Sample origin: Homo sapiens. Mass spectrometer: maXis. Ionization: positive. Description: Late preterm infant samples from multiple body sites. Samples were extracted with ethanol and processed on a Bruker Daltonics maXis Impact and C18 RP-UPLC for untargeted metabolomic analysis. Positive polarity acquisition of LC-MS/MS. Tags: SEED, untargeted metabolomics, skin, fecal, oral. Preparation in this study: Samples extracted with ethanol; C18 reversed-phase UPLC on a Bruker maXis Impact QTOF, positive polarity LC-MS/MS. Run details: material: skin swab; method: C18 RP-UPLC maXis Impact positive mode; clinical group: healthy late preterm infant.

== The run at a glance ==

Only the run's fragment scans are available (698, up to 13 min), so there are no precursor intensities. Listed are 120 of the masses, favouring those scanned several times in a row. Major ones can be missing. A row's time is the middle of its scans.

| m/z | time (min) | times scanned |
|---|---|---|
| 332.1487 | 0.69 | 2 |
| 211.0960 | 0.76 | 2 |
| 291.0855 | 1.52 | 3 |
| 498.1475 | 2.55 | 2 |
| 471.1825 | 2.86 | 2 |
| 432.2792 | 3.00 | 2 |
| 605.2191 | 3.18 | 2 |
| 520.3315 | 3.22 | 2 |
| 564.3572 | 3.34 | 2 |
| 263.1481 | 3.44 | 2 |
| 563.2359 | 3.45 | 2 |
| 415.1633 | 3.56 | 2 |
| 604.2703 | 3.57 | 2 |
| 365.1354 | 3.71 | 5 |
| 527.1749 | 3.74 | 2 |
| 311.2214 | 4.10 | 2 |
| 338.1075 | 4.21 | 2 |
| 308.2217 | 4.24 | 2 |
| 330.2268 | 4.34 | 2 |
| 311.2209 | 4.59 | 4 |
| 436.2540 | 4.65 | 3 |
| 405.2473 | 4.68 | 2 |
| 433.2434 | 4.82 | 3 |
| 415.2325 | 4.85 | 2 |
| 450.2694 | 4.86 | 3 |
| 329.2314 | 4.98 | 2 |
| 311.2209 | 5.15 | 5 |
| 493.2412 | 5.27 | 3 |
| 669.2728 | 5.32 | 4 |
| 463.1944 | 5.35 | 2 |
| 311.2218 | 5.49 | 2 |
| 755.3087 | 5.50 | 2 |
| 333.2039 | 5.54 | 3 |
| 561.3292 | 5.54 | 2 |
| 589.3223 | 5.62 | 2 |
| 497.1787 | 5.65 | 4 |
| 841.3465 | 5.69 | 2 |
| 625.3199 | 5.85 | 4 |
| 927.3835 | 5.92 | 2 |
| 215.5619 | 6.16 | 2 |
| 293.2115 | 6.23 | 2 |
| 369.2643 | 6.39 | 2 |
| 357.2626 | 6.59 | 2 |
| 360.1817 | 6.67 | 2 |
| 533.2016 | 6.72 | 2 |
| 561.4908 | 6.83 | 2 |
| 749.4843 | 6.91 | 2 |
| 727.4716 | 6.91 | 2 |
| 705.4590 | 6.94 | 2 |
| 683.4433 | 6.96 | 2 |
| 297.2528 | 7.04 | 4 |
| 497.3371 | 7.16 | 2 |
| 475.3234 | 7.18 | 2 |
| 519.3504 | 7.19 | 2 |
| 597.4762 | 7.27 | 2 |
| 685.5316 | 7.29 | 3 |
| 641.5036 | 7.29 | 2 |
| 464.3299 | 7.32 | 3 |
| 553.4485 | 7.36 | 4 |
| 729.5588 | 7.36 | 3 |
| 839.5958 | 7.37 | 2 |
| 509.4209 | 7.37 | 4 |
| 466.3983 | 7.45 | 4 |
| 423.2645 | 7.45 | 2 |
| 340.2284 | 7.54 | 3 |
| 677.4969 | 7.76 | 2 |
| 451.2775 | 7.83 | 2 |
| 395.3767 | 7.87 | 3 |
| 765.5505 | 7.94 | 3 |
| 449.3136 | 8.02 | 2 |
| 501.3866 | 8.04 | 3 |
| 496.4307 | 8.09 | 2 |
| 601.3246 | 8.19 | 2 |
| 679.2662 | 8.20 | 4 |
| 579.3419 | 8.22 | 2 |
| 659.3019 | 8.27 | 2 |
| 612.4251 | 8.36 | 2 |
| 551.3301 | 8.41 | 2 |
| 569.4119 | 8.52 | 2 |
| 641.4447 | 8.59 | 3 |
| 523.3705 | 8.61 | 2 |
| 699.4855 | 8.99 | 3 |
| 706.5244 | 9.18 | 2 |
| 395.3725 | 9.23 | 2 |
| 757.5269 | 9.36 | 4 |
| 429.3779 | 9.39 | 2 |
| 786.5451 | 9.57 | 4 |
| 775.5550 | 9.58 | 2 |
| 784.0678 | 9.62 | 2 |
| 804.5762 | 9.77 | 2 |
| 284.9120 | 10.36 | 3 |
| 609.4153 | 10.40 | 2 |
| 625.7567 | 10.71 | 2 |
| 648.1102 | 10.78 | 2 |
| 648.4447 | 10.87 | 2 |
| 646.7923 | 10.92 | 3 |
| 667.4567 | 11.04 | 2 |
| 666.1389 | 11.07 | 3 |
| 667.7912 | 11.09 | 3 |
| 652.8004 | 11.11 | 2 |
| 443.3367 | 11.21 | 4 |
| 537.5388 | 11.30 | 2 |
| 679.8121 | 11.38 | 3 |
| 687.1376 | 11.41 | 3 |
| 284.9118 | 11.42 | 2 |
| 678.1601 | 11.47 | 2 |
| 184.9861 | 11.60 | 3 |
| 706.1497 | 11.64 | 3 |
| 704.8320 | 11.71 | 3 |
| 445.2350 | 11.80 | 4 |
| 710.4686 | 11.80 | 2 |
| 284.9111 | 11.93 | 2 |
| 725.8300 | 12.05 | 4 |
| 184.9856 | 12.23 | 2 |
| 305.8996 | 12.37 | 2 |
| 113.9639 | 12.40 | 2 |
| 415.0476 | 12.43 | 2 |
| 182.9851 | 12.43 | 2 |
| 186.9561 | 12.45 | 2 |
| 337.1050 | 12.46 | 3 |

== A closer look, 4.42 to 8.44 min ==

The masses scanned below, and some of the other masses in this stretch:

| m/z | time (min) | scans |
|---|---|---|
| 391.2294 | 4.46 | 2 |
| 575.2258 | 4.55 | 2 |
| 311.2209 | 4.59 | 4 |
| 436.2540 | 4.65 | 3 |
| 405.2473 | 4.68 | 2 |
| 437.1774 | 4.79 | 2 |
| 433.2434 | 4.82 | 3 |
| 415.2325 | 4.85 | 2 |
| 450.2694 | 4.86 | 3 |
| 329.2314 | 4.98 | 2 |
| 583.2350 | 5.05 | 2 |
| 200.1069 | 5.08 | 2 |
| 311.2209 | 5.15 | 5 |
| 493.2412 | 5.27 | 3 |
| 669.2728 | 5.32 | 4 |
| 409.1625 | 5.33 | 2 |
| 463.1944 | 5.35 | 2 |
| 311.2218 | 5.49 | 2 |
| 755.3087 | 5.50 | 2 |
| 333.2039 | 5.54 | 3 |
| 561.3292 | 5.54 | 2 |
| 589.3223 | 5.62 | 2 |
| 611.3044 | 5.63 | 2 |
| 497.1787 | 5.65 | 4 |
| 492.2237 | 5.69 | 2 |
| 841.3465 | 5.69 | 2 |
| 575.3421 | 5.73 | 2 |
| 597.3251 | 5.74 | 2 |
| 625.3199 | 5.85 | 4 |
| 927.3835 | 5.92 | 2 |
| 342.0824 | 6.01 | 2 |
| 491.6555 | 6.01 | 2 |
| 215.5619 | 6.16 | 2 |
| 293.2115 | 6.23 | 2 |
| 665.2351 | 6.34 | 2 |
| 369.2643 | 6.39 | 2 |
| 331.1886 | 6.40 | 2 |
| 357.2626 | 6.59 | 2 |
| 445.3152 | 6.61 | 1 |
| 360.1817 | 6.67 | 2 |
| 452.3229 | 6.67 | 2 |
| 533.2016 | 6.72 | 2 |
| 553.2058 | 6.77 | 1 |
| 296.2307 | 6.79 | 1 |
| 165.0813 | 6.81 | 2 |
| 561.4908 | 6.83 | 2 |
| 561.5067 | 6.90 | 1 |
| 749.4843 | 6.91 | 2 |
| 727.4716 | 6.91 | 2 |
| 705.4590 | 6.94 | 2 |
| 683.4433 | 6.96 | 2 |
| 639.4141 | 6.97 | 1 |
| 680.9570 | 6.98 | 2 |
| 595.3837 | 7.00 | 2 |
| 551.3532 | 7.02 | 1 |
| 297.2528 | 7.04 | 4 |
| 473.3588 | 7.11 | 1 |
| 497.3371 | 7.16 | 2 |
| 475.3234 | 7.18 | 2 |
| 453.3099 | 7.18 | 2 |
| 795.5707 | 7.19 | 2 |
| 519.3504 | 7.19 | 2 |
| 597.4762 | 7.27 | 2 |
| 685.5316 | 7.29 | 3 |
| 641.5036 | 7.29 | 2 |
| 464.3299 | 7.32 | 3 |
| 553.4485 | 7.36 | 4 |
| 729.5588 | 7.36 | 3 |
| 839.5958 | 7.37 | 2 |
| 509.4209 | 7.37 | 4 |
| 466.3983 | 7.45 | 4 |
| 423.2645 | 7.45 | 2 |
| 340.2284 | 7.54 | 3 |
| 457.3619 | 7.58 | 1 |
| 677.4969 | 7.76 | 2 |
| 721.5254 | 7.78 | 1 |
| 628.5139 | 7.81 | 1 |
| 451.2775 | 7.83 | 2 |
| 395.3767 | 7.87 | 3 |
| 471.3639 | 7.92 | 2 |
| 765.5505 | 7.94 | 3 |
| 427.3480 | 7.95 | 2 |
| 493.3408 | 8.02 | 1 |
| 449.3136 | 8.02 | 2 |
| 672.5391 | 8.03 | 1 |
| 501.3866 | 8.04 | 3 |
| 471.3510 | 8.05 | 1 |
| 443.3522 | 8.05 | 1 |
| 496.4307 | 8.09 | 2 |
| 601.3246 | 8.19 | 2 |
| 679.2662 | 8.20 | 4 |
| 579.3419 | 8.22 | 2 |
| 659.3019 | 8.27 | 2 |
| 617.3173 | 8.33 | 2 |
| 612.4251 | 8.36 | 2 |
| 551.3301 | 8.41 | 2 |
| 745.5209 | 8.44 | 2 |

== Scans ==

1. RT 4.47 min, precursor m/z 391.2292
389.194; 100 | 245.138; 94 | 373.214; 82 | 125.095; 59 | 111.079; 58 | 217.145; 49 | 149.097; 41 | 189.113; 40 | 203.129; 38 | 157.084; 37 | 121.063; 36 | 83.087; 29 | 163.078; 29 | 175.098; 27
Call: The ion is C20H33F2O5+.
Peaks: 245.138 C12H21O5+; 217.145 C11H21O4+; 203.129 C10H19O4+; 189.113 C9H17O4+; 175.098 C8H15O4+; 163.078 C7H12FO3+; 157.084 C9H11F2+; 125.095 C8H13O+; 121.063 C8H9O+; 111.079 C7H11O+; 83.087 C6H11+

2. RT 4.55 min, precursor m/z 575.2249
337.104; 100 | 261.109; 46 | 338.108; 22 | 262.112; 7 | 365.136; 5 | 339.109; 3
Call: Ion formula probably C31H36NaO9+.
Peaks: 261.109 C13H18NaO4+

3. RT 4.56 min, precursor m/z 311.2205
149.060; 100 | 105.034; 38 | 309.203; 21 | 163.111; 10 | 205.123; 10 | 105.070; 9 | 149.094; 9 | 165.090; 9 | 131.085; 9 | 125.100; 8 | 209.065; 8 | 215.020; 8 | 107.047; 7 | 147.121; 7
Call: Ion formula probably C18H31O4+.
Peaks: 165.090 C10H13O2+; 163.111 C11H15O+; 149.060 C9H9O2+; 131.085 C10H11+; 105.070 C8H9+; 105.034 C7H5O+

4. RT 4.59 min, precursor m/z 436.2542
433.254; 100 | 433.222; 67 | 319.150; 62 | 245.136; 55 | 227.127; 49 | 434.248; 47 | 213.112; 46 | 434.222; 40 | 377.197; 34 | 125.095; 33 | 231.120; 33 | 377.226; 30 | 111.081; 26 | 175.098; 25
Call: The ion is C20H38NO9+. This scan alone may not settle the call.

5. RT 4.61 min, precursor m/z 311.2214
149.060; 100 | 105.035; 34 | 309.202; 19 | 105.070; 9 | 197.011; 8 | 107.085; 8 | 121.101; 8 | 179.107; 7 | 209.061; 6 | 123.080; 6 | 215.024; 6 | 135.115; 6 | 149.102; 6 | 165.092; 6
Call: Ion formula probably C18H31O4+.
Peaks: 179.107 C11H15O2+; 165.092 C10H13O2+; 149.060 C9H9O2+; 135.115 C10H15+; 123.080 C8H11O+; 121.101 C9H13+; 107.085 C8H11+; 105.070 C8H9+; 105.035 C7H5O+

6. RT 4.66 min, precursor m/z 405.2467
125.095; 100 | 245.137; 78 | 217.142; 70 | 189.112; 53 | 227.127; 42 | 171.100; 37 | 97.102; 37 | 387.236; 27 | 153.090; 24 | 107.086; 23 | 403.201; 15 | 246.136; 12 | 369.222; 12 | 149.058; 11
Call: Ion formula probably C20H37O8+.
Peaks: 387.236 C20H35O7+ (loss of H2O); 245.137 C12H21O5+; 227.127 C12H19O4+; 217.142 C11H21O4+; 189.112 C9H17O4+; 171.100 C9H15O3+; 153.090 C9H13O2+; 149.058 C9H9O2+; 125.095 C8H13O+; 107.086 C8H11+; 97.102 C7H13+

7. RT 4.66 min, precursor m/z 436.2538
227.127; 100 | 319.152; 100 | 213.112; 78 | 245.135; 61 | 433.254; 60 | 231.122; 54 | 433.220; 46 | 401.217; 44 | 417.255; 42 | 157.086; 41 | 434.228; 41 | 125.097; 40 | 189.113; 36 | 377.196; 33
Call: Ion formula probably C20H38NO9+.
Peaks: 401.217 C20H33O8+ (loss of H2O + NH3); 319.152 C18H23O5+; 231.122 C11H19O5+; 227.127 C12H19O4+; 213.112 C11H17O4+; 189.113 C9H17O4+; 157.086 C8H13O3+; 125.097 C8H13O+

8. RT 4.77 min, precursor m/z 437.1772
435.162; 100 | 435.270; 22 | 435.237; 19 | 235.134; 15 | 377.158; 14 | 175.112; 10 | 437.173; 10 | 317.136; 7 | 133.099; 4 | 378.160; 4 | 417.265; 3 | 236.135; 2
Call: C20H30NaO9+; most likely C20H30O9 as [M+Na]+. No structure assigned.

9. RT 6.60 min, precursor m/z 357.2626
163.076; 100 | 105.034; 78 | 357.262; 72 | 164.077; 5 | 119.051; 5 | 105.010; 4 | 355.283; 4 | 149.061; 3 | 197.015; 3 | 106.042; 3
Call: Formula candidates: C20H37O5+ 0.58. If right, neutral C20H36O5, [M+H]+. Assuming C20H37O5+: peaks explained: 163.076 C10H11O2+, 119.051 C8H7O+, 105.034 C7H5O+.

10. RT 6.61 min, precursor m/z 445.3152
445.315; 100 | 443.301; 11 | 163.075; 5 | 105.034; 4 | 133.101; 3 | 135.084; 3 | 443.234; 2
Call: Ion formula probably C22H46NaO7+. This ion alone may not settle the call.

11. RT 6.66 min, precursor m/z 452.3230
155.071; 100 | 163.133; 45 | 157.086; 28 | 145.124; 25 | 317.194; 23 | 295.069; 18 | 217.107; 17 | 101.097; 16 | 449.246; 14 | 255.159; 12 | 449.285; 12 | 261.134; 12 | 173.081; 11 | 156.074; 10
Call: [M+NH4]+ of C22H42O8; best candidate, uncertain: Bis[2-(2-butoxyethoxy)ethyl] hexandioate, CCCCOCCOCCOC(=O)CCCCC(=O)OCCOCCOCCCC.
Candidates for C22H42O8 [M+NH4]+, with the chance of each: Bis[2-(2-butoxyethoxy)ethyl] hexandioate, CCCCOCCOCCOC(=O)CCCCC(=O)OCCOCCOCCCC, p=0.66; bis[2-[2-(2-methylpropoxy)ethoxy]ethyl] hexanedioate, CC(C)COCCOCCOC(=O)CCCCC(=O)OCCOCCOCC(C)C, p=0.05; other, p=0.29
Peaks: 217.107 C10H17O5+; 173.081 C8H13O4+; 163.133 C8H19O3+; 157.086 C8H13O3+; 155.071 C8H11O3+; 145.124 C8H17O2+; 101.097 C6H13O+

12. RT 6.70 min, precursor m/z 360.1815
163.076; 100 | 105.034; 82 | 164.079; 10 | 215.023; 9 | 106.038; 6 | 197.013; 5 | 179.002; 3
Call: [M+NH4]+ of C20H22O5; best candidate, uncertain: Di(propylene glycol) dibenzoate, CC(COCC(C)OC(=O)c1ccccc1)OC(=O)c1ccccc1. Likely class: Benzene and substituted derivatives.
Candidates for C20H22O5 [M+NH4]+, with the chance of each: Di(propylene glycol) dibenzoate, CC(COCC(C)OC(=O)c1ccccc1)OC(=O)c1ccccc1, p=0.63; 2-(2-benzoyloxypropoxy)propyl benzoate, CC(COC(=O)c1ccccc1)OCC(C)OC(=O)c1ccccc1, p=0.14; 2-(1-benzoyloxypropan-2-yloxy)propyl benzoate, CC(COC(=O)c1ccccc1)OC(C)COC(=O)c1ccccc1, p=0.06; 3-(3-benzoyloxypropoxy)propyl benzoate, O=C(OCCCOCCCOC(=O)c1ccccc1)c1ccccc1, p=0.04; other, p=0.13
Peaks: 163.076 C10H11O2+; 105.034 C7H5O+

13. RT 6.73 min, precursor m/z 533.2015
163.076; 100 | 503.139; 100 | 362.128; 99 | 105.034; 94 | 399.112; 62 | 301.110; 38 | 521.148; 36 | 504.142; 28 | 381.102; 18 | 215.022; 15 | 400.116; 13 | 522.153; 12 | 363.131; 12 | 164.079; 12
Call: Ion formula probably C26H26FN8O4+. This spectrum alone may not be enough to confirm it.
Candidates for C26H25FN8O4 [M+H]+, with the chance of each: C#CCN(Cc1cc2c(=O)[nH]c(C)nc2cc1C)c1ccc(C(=O)NC(CCc2nn[nH]n2)C(=O)O)c(F)c1, p=0.50; other, p=0.50

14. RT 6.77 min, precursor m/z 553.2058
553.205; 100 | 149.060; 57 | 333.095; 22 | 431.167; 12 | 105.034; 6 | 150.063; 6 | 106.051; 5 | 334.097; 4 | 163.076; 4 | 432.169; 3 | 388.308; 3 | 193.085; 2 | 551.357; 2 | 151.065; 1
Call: C28H34NaO10+; most likely C28H34O10 as [M+Na]+. No structure assigned.
Peaks: 553.205 C28H34NaO10+ precursor; 163.076 C10H11O2+; 149.060 C9H9O2+; 105.034 C7H5O+

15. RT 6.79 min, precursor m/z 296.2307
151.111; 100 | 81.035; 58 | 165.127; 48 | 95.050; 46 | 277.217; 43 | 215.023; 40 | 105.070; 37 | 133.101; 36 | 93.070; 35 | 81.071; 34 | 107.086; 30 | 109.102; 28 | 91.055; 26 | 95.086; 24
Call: Tentatively the lipid FA 18:3;O (C18H30O3, [M+H]+). What was isolated is the M+1 isotope of that ion.

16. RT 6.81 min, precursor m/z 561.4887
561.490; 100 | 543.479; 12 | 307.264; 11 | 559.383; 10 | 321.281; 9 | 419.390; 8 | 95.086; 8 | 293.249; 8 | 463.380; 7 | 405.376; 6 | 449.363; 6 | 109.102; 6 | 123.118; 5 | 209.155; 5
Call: Ion formula probably C36H65O4+. Likely class: Fatty Acyls.
Peaks: 561.490 C36H65O4+ precursor; 543.479 C36H63O3+ (loss of H2O); 463.380 C29H51O4+ (loss of C7H14); 449.363 C28H49O4+; 419.390 C28H51O2+; 405.376 C27H49O2+; 321.281 C21H37O2+; 307.264 C20H35O2+; 293.249 C19H33O2+; 209.155 C13H21O2+; 123.118 C9H15+; 109.102 C8H13+; 95.086 C7H11+

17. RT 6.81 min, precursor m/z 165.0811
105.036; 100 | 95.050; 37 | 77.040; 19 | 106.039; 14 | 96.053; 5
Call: Ion formula probably C10H11O2+. What was isolated is the M+2 isotope of that ion.

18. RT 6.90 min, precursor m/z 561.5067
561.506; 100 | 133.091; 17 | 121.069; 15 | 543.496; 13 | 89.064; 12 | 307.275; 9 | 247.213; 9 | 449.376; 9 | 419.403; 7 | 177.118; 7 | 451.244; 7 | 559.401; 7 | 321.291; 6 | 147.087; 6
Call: Precursor loses H2O to 543.496.

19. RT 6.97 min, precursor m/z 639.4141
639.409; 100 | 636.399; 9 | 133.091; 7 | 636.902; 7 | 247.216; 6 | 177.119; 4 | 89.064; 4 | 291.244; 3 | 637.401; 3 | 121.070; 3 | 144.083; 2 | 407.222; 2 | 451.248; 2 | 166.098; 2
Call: Ion formula probably C33H60NaO10+. This scan alone may not settle the call.

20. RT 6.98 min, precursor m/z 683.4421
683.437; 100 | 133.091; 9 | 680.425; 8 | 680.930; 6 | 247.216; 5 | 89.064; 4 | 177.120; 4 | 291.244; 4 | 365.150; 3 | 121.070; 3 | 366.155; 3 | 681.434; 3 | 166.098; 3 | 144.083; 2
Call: Ion formula probably C35H64NaO11+. This scan alone may not settle the call.

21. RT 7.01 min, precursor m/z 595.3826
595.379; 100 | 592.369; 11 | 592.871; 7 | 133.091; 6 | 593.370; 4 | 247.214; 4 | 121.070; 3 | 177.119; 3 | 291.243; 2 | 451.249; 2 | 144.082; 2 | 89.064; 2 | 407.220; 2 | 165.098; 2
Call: Ion formula probably C31H56NaO9+. This scan alone may not settle the call.

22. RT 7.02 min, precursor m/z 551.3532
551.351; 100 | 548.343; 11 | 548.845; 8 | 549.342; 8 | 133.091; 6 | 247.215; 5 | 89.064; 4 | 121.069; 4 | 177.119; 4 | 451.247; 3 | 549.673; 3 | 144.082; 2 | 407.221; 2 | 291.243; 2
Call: Ion formula probably C29H52NaO8+. This ion alone may not settle the call.

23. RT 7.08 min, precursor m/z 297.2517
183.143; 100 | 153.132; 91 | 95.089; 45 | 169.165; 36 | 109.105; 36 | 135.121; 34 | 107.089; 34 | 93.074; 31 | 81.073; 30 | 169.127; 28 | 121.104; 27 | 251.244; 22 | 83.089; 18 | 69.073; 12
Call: Precursor loses CH2O2 to 251.244.

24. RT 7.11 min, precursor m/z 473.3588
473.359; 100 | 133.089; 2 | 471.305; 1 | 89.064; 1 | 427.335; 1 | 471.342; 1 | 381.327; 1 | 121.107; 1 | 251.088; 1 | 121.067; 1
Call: Ion formula probably C30H49O4+. This scan alone may not settle the call.

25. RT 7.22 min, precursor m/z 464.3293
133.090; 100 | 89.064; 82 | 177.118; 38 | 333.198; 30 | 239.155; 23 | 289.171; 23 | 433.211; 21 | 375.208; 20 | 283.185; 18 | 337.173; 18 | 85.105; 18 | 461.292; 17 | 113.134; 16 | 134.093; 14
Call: Low-mass fragments fit 113.134 C8H17+.

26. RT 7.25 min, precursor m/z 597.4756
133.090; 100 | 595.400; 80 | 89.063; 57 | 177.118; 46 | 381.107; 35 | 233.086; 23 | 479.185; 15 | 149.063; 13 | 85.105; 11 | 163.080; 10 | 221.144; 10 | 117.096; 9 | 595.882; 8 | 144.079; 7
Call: Not annotated.

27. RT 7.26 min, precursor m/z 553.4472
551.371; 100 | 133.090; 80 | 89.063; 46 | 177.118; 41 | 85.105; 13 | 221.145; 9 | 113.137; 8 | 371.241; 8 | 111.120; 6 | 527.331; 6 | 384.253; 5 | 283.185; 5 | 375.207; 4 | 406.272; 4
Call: Ion formula probably C28H61N2O8+. This ion alone may not settle the call. Much of the strong signal is not assigned to this ion.

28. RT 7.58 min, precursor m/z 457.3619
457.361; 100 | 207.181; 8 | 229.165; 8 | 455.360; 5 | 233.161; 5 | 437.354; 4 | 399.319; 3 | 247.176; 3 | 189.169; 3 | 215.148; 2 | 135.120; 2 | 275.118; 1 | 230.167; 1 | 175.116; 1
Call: Precursor loses HF to 437.354.

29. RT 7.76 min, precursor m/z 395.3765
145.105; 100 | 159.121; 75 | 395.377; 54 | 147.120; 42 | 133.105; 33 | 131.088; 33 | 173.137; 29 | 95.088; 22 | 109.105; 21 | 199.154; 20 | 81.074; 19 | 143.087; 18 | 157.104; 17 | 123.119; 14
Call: Unassigned.

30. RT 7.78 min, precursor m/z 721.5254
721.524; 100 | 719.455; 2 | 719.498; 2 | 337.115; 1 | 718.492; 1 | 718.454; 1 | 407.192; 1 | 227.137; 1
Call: Ion formula probably C40H74NaO9+. This ion alone may not settle the call.

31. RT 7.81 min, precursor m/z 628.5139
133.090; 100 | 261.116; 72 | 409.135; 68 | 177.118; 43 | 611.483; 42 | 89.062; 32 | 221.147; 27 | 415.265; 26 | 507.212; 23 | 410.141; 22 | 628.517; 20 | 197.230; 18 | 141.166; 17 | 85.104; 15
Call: Precursor loses NH3 to 611.483. Low-mass fragments fit 141.166 C10H21+.

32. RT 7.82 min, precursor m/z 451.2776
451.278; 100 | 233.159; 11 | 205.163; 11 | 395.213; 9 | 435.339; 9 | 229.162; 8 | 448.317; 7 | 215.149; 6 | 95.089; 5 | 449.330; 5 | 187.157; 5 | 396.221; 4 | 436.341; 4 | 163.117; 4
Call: Precursor loses C4H8 to 395.213.

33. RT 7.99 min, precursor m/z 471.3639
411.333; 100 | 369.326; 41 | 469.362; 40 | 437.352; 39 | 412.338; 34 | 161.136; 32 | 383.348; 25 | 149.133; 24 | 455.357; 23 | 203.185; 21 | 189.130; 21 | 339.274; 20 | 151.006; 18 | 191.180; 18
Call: Low-mass fragments fit 149.133 C11H17+.

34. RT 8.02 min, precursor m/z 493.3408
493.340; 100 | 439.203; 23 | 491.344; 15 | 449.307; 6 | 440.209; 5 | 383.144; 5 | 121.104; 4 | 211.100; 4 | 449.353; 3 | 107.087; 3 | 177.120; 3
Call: Ion formula probably C29H46N2NaO3+. This ion alone may not settle the call.

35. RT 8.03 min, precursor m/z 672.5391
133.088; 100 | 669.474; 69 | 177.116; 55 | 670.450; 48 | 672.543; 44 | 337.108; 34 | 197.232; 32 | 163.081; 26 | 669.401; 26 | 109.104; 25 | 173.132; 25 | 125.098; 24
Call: Ion formula probably C38H74NO8+. This scan alone may not settle the call.

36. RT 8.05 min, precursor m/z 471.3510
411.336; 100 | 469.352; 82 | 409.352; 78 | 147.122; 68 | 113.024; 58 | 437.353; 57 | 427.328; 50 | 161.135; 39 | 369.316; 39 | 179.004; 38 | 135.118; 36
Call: Ion formula probably C30H47O4+. This scan alone may not settle the call.

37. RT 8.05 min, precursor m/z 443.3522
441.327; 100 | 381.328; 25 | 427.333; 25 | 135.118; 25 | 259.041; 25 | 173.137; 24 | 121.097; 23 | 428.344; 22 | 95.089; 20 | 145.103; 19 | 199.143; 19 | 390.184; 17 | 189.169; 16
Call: Ion formula probably C29H47O3+. This scan alone may not settle the call.

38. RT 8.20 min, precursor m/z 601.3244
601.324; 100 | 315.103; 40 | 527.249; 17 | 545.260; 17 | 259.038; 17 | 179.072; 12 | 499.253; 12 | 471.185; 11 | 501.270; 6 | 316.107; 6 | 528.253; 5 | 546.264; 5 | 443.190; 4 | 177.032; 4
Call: Formula candidates: C30H49O12+ 0.31. Precursor loses C4H8 to 545.260.

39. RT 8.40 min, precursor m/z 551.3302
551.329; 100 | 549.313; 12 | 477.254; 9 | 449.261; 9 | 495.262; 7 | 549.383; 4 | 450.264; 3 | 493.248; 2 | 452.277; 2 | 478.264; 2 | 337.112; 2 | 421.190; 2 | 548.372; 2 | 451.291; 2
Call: Ion formula probably C33H44FN2O4+. This scan alone may not settle the call.
Candidates for C33H43FN2O4 [M+H]+, with the chance of each: Cc1nc2c(cc(C3CCC(C)(C)CC3)n2C)c(-c2cc(F)c3c(c2C)CCCO3)c1C(OC(C)(C)C)C(=O)O, p=0.27; other, p=0.73
Peaks: 551.329 C33H44FN2O4+ precursor; 495.262 C29H36FN2O4+ (loss of C4H8); 493.248 C29H34FN2O4+ (loss of C4H10); 477.254 C29H34FN2O3+ (loss of C4H10O); 421.190 C25H26FN2O3+

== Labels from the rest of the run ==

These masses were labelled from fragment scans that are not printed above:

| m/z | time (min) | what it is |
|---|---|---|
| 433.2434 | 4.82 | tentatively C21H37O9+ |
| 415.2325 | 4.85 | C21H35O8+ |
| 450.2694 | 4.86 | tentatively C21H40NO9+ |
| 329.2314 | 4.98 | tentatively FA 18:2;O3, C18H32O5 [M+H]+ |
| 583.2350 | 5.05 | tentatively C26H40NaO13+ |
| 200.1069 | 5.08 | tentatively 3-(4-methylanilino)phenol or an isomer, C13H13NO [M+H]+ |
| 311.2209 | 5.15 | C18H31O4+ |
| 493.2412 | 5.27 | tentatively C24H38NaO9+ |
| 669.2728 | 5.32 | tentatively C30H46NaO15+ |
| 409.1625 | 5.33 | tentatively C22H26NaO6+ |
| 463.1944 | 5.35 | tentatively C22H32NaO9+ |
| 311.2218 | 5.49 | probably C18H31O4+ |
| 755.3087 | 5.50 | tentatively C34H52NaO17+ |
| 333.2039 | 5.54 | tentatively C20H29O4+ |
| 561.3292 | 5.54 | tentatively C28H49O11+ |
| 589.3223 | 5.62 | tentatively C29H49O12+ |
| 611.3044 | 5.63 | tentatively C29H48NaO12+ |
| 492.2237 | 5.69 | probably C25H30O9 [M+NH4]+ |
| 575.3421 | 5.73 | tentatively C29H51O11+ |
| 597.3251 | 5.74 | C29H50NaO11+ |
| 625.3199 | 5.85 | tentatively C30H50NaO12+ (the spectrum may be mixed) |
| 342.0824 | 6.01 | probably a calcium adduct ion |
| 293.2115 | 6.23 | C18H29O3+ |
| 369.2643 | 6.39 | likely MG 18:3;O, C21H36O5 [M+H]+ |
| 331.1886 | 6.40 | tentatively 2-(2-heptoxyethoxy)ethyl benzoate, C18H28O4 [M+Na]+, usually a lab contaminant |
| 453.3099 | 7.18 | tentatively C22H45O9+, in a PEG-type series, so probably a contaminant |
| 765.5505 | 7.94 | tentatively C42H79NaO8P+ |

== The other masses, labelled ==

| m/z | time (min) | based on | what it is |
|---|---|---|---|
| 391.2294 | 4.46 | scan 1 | C20H33F2O5+ |
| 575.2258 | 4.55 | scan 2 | tentatively C31H36NaO9+ |
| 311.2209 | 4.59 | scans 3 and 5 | tentatively C18H31O4+ |
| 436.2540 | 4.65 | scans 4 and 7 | probably C20H38NO9+ |
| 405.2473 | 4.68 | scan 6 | tentatively C20H37O8+ |
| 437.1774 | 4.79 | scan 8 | probably C20H30O9 [M+Na]+ |
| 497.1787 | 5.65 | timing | probably [M+Na]+ of the molecule that gives 492.2237 (C25H30O9) |
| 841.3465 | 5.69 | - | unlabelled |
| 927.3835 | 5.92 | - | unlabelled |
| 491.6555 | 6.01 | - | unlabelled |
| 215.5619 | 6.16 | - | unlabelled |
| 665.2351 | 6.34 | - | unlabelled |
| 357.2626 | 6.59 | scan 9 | unlabelled |
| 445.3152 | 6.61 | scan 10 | tentatively C22H46NaO7+ |
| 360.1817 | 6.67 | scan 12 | tentatively Di(propylene glycol) dibenzoate, C20H22O5 [M+NH4]+, usually a lab contaminant |
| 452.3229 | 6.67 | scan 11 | tentatively Bis[2-(2-butoxyethoxy)ethyl] hexandioate, C22H42O8 [M+NH4]+, usually a lab contaminant |
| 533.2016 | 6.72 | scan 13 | tentatively C26H26FN8O4+ |
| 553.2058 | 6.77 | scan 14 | probably C28H34O10 [M+Na]+ |
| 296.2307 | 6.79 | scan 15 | perhaps an isotope peak of C18H31O3+ |
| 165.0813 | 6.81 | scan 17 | perhaps an isotope peak of C10H11O2+ |
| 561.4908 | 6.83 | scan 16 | tentatively C36H65O4+ |
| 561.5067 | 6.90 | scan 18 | unlabelled |
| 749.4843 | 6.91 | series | likely an ethoxylated polymer, one of a series with steps of C2H4O |
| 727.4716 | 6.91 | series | likely an ethoxylated polymer, one of a series with steps of C2H4O |
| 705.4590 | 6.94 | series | likely an ethoxylated polymer, one of a series with steps of C2H4O |
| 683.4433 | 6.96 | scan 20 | tentatively C35H64NaO11+, in a PEG-type series, so probably a contaminant |
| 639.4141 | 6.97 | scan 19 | tentatively C33H60NaO10+, in a PEG-type series, so probably a contaminant |
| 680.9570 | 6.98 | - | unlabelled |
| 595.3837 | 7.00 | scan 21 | tentatively C31H56NaO9+, in a PEG-type series, so probably a contaminant |
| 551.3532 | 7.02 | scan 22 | tentatively C29H52NaO8+, in a PEG-type series, so probably a contaminant |
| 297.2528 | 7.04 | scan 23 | unlabelled |
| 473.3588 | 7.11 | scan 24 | tentatively C30H49O4+ |
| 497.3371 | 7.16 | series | likely an ethoxylated polymer, one of a series with steps of C2H4O |
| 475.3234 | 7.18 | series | likely an ethoxylated polymer, one of a series with steps of C2H4O |
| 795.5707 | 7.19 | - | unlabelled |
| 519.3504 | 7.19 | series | likely an ethoxylated polymer, one of a series with steps of C2H4O |
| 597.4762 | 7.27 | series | likely an ethoxylated polymer, one of a series with steps of C2H4O |
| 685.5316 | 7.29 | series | likely an ethoxylated polymer, one of a series with steps of C2H4O |
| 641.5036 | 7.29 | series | likely an ethoxylated polymer, one of a series with steps of C2H4O |
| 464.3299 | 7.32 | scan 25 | unlabelled |
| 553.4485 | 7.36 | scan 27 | tentatively C28H61N2O8+ (the spectrum may be mixed) |
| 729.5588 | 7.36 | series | likely an ethoxylated polymer, one of a series with steps of C2H4O |
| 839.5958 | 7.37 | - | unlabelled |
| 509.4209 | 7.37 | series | likely an ethoxylated polymer, one of a series with steps of C2H4O |
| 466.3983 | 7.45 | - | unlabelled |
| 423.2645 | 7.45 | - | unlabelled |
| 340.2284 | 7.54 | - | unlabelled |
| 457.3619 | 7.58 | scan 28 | unlabelled |
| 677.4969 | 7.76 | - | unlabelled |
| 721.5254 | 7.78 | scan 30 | tentatively C40H74NaO9+ |
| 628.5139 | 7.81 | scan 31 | unlabelled |
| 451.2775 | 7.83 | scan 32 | unlabelled |
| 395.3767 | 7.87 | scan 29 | unlabelled |
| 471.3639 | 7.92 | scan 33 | unlabelled |
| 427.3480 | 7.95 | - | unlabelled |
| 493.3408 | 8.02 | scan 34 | tentatively C29H46N2NaO3+ |
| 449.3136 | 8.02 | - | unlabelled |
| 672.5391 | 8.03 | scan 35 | tentatively C38H74NO8+ |
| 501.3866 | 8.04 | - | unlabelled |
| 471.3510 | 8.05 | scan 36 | tentatively C30H47O4+ |
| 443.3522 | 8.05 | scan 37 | tentatively C29H47O3+ |
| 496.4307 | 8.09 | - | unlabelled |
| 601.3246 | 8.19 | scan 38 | unlabelled |
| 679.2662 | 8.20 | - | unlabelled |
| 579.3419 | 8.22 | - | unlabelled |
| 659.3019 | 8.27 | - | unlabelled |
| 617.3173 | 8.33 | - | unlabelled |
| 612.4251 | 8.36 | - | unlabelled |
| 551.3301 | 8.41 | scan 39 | tentatively C33H44FN2O4+ |
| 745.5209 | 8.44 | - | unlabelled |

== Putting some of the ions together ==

- At 5.69 min, 2 masses probably come from one molecule, C25H30O9: 492.2237 [M+NH4]+ and 497.1787 [M+Na]+.